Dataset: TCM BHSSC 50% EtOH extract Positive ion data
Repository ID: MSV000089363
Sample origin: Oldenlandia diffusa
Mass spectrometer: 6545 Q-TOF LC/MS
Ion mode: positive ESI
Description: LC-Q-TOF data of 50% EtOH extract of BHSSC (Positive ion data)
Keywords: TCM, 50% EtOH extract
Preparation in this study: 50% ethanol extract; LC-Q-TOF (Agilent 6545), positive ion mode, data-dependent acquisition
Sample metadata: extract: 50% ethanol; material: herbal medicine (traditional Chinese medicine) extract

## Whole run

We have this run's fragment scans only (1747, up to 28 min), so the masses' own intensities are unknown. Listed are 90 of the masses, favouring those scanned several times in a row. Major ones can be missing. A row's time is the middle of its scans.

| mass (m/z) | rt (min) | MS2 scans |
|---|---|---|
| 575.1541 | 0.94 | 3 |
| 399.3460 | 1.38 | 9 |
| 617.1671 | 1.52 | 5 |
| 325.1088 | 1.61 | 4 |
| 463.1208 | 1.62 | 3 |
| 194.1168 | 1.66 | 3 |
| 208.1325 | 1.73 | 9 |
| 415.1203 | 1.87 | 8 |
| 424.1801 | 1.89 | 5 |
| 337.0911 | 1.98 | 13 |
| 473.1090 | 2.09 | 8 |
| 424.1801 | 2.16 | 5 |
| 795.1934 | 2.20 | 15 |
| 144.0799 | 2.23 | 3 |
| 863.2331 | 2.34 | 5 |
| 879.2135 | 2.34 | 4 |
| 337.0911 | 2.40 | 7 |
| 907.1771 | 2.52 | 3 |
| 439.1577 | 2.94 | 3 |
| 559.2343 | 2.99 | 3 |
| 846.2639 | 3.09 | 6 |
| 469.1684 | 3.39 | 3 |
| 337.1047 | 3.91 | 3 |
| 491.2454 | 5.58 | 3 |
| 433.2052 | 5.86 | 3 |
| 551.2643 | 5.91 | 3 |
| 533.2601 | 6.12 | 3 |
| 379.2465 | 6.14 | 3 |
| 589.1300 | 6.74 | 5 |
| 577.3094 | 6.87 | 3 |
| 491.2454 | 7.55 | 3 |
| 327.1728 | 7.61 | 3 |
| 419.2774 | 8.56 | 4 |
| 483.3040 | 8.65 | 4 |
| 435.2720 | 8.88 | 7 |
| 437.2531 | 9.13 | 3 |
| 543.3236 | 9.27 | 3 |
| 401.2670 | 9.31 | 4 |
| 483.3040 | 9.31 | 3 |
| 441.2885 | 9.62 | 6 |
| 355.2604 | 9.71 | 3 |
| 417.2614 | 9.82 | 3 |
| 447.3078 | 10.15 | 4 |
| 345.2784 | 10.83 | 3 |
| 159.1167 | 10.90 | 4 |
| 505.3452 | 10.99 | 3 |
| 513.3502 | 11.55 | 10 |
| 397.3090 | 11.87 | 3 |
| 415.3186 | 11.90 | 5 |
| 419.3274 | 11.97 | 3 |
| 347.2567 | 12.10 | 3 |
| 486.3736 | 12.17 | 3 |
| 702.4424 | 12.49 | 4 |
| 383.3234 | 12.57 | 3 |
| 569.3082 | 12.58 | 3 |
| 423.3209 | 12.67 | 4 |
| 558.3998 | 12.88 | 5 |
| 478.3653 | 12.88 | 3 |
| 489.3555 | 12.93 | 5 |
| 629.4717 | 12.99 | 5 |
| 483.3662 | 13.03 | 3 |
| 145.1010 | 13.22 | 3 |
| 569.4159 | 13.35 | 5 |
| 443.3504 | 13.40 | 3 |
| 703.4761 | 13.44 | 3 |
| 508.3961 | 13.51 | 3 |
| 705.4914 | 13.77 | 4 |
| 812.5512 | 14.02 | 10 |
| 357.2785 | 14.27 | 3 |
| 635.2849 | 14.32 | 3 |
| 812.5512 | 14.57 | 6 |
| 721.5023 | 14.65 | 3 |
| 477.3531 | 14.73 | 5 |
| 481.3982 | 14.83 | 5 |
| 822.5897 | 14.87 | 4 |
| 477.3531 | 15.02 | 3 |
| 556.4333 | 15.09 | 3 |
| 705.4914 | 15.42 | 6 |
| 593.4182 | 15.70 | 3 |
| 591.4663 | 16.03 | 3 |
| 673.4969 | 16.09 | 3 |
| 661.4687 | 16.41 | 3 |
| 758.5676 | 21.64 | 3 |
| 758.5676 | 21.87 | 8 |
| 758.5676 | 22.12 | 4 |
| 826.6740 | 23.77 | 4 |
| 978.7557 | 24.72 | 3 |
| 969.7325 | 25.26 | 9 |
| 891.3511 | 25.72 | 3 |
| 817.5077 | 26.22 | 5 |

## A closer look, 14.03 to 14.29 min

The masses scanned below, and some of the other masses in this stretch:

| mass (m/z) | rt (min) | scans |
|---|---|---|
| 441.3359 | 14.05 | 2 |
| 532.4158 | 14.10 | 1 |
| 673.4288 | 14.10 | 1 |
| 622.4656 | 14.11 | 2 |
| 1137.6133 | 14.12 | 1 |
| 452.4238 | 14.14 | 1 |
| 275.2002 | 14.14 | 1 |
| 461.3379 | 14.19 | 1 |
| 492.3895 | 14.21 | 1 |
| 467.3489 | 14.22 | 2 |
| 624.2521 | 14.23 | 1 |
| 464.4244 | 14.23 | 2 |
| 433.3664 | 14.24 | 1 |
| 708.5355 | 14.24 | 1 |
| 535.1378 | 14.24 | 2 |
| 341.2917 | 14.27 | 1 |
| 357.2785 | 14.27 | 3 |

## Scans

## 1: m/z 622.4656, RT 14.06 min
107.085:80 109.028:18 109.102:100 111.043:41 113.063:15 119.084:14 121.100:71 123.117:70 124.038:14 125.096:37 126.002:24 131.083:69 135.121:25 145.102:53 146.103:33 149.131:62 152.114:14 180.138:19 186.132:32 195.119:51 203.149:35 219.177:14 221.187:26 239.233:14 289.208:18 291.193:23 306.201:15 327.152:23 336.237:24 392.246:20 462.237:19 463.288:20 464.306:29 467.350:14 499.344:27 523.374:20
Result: Tentative composition C36H64NO7+. Estimated probability 0.70.
Peak formulas, by exact mass: 107.085 = C8H11+; 109.028 = C6H5O2+; 109.102 = C8H13+; 111.043 = C6H7O2+; 119.084 = C9H11+; 123.117 = C9H15+; 125.096 = C8H13O+; 145.102 = C11H13+; 149.131 = C11H17+; 180.138 = C11H18NO+; 221.187 = C15H25O+; 291.193 = C18H27O3+; 336.237 = C16H34NO6+; 523.374 = C34H51O4+

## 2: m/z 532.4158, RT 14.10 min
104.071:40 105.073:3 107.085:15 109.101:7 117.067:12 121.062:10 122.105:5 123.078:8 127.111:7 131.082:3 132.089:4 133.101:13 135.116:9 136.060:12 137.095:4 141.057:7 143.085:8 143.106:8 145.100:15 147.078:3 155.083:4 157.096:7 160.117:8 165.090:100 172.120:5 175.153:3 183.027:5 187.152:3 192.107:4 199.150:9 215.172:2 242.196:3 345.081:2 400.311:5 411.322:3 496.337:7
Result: Fragments with one fitting formula: 135.116 C10H15+, 109.101 C8H13+, 104.071 C4H10NO2+.

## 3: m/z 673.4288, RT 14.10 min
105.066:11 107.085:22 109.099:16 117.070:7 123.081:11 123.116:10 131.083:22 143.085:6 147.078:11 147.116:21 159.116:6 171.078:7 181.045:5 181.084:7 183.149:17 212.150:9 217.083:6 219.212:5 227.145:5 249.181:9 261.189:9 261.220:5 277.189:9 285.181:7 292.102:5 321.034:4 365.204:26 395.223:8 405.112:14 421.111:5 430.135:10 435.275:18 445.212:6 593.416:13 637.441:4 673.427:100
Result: Fragments with one fitting formula: 159.116 C12H15+, 147.116 C11H15+, 123.116 C9H15+, 123.081 C8H11O+, 117.070 C9H9+, 107.085 C8H11+.

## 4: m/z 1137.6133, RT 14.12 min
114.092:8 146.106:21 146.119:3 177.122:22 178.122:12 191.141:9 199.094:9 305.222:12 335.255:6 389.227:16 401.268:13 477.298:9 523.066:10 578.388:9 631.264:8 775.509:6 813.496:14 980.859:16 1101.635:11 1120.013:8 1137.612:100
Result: Losses from the precursor: HCl to 1101.635. Fragments with one fitting formula: 114.092 C6H12NO+.

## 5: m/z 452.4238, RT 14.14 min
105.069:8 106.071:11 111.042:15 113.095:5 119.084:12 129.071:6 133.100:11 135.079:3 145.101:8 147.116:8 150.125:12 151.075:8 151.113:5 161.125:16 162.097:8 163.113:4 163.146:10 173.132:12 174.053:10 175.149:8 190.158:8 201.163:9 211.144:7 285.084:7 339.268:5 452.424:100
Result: Fragments with one fitting formula: 173.132 C13H17+, 145.101 C11H13+, 105.069 C8H9+.

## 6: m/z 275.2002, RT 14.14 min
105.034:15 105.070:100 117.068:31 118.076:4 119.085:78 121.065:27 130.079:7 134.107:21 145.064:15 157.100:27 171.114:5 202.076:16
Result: Tentative composition C18H27O2+. Estimated probability 0.81.
Peak formulas, by exact mass: 105.034 = C7H5O+; 105.070 = C8H9+; 119.085 = C9H11+; 121.065 = C8H9O+; 145.064 = C10H9O+; 157.100 = C12H13+

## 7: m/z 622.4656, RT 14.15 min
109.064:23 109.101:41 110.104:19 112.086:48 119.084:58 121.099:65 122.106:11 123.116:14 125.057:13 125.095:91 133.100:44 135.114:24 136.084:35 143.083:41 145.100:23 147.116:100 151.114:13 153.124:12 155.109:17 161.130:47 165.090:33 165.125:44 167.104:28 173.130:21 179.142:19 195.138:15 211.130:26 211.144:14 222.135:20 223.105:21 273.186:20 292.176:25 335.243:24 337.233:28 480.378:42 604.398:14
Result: Tentative composition C36H64NO7+. Estimated probability 0.57.
Peak formulas, by exact mass: 109.064 = C7H9O+; 109.101 = C8H13+; 119.084 = C9H11+; 123.116 = C9H15+; 125.095 = C8H13O+; 145.100 = C11H13+; 147.116 = C11H15+; 165.090 = C10H13O2+; 165.125 = C11H17O+; 173.130 = C13H17+; 179.142 = C12H19O+; 195.138 = C12H19O2+; 222.135 = C9H20NO5+; 273.186 = C18H25O2+; 292.176 = C13H26NO6+; 335.243 = C17H35O6+

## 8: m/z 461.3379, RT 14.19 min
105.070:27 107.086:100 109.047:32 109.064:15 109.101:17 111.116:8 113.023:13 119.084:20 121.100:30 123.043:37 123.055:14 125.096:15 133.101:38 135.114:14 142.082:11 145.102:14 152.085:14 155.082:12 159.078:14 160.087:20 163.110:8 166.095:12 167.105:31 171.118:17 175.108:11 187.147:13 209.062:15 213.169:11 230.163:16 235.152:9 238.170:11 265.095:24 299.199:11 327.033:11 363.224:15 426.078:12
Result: Ion formula C30H46NaO2+; adduct and structure open. Another ion of the same compound would help confirm this. Estimated probability 0.96.
Peak formulas, by exact mass: 105.070 = C8H9+; 107.086 = C8H11+; 109.064 = C7H9O+; 109.101 = C8H13+; 111.116 = C8H15+; 123.043 = C7H7O2+; 125.096 = C8H13O+; 145.102 = C11H13+; 159.078 = C9H12NaO+; 163.110 = C11H15O+; 167.105 = C10H15O2+; 175.108 = C10H16NaO+; 187.147 = C14H19+

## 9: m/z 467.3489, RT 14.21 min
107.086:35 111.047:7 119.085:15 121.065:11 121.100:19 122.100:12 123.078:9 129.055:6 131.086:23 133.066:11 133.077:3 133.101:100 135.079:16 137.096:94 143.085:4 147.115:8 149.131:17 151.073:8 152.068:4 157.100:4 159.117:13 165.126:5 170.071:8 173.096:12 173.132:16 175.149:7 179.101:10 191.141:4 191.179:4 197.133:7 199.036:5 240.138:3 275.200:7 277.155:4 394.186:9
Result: Tentative composition C31H47O3+. The call may need more than this one scan. Estimated probability 0.56.
Peak formulas, by exact mass: 107.086 = C8H11+; 119.085 = C9H11+; 121.065 = C8H9O+; 129.055 = C6H9O3+; 131.086 = C10H11+; 133.066 = C9H9O+; 135.079 = C9H11O+; 137.096 = C9H13O+; 143.085 = C11H11+; 147.115 = C11H15+; 149.131 = C11H17+; 159.117 = C12H15+; 165.126 = C11H17O+; 173.096 = C12H13O+; 173.132 = C13H17+; 175.149 = C13H19+; 191.179 = C14H23+; 197.133 = C15H17+; 275.200 = C18H27O2+

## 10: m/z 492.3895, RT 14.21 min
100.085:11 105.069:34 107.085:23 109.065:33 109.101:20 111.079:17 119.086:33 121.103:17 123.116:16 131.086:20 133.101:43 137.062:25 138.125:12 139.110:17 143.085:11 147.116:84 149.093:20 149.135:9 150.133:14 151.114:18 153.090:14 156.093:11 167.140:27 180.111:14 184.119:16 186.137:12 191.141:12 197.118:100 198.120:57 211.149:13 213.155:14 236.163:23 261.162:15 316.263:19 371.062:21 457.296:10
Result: Fragments with one fitting formula: 147.116 C11H15+, 143.085 C11H11+, 131.086 C10H11+, 123.116 C9H15+, 119.086 C9H11+, 109.101 C8H13+, 109.065 C7H9O+, 105.069 C8H9+, 100.085 C4H10N3+.

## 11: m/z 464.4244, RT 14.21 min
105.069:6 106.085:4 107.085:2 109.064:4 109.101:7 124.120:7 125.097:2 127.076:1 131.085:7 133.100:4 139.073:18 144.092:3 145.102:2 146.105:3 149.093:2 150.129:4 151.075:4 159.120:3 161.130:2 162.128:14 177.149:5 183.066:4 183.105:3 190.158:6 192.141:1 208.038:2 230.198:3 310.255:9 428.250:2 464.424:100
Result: Fragments with one fitting formula: 162.128 C11H16N+, 145.102 C11H13+, 131.085 C10H11+, 127.076 C7H11O2+, 125.097 C8H13O+, 109.101 C8H13+, 106.085 C4H12NO2+, 105.069 C8H9+.

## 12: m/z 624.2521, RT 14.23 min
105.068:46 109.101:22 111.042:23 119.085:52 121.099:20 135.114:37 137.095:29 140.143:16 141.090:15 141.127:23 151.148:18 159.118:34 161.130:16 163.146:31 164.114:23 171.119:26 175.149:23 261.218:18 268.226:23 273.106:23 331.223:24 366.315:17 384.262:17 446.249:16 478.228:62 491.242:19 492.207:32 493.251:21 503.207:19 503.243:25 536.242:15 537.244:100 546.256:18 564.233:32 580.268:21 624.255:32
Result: Losses from the precursor: C2H4O2 to 564.233, C5H8O4 to 492.207. Fragments with one fitting formula: 151.148 C11H19+, 140.143 C9H18N+, 109.101 C8H13+.

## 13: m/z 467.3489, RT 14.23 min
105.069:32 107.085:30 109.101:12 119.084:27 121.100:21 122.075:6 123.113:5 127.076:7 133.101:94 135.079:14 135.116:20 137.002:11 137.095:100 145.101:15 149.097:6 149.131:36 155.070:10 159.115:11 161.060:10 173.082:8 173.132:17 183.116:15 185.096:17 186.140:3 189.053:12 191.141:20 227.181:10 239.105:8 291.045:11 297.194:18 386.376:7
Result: Fragments with one fitting formula: 173.132 C13H17+, 145.101 C11H13+, 135.116 C10H15+, 127.076 C7H11O2+, 109.101 C8H13+. Tentative formulas, best first: C26H47N2O5+ 0.27.

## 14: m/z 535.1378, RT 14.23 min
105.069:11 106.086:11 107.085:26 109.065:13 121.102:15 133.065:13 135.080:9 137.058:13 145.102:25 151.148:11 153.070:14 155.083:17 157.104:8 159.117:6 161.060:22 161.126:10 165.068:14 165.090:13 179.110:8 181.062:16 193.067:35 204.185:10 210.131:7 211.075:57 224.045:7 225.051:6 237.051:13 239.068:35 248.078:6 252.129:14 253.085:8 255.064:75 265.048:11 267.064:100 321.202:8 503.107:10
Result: Fragments with one fitting formula: 159.117 C12H15+, 151.148 C11H19+, 145.102 C11H13+, 106.086 C4H12NO2+.

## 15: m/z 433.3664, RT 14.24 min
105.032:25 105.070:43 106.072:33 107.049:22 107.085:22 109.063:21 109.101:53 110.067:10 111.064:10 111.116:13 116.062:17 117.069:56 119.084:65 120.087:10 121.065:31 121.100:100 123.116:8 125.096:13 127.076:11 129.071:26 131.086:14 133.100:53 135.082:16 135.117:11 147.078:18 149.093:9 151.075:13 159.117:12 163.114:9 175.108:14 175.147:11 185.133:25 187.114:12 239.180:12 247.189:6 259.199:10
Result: Tentative composition C28H49O3+. Estimated probability 0.54.
Peak formulas, by exact mass: 105.032 = C7H5O+; 105.070 = C8H9+; 107.049 = C7H7O+; 107.085 = C8H11+; 109.101 = C8H13+; 111.116 = C8H15+; 117.069 = C9H9+; 119.084 = C9H11+; 121.065 = C8H9O+; 123.116 = C9H15+; 125.096 = C8H13O+; 127.076 = C7H11O2+; 131.086 = C10H11+; 135.117 = C10H15+; 151.075 = C9H11O2+; 159.117 = C12H15+; 175.147 = C13H19+; 185.133 = C14H17+
Possible structures for C28H48O3 [M+H]+ (probability): CC(CCC(C)(O)CCO)C1CCC2C3CC=C4CC(C)(O)CCC4(C)C3CCC12C: 0.15; not listed: 0.85

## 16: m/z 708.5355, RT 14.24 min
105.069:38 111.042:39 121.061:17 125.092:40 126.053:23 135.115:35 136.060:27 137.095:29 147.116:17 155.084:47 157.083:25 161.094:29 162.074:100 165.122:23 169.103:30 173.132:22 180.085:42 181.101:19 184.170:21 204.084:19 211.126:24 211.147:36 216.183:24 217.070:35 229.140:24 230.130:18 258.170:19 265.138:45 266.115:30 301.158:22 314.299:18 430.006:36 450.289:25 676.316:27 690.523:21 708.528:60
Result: Losses from the precursor: H2O to 690.523. Fragments with one fitting formula: 173.132 C13H17+, 165.122 C6H17N2O3+, 105.069 C8H9+.

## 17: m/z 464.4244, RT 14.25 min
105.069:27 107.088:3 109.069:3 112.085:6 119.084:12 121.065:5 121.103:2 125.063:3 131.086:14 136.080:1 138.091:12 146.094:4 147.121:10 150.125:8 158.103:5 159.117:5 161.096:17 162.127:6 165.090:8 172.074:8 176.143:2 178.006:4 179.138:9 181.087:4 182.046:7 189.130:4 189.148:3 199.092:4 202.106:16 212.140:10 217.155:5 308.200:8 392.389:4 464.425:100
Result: Fragments with one fitting formula: 162.127 C11H16N+, 159.117 C12H15+, 131.086 C10H11+.

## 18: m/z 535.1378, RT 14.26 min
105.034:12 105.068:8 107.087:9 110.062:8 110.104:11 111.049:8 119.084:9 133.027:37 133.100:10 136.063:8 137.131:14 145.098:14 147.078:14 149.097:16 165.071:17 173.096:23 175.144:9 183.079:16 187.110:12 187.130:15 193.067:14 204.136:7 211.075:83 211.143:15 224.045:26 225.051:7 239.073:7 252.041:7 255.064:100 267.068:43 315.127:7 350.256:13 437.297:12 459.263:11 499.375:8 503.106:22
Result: Fragments with one fitting formula: 149.097 C10H13O+, 107.087 C8H11+.

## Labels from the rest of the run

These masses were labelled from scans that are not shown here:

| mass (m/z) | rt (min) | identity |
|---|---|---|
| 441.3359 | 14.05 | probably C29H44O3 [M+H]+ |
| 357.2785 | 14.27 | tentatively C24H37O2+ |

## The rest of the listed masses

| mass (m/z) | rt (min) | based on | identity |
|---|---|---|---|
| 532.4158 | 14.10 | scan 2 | unknown |
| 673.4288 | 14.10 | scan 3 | unknown |
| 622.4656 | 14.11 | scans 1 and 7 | tentatively C36H64NO7+ |
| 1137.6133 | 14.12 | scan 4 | unknown |
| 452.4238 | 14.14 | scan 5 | unknown |
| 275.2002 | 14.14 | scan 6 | tentatively C18H27O2+ |
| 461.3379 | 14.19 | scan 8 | probably C30H46NaO2+ |
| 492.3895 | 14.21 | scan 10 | unknown |
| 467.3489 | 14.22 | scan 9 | tentatively C31H47O3+ |
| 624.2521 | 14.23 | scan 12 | unknown |
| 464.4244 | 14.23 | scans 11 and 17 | unknown |
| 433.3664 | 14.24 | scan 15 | tentatively C28H49O3+ |
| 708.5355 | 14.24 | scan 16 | unknown |
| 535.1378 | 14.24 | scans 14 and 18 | unknown |
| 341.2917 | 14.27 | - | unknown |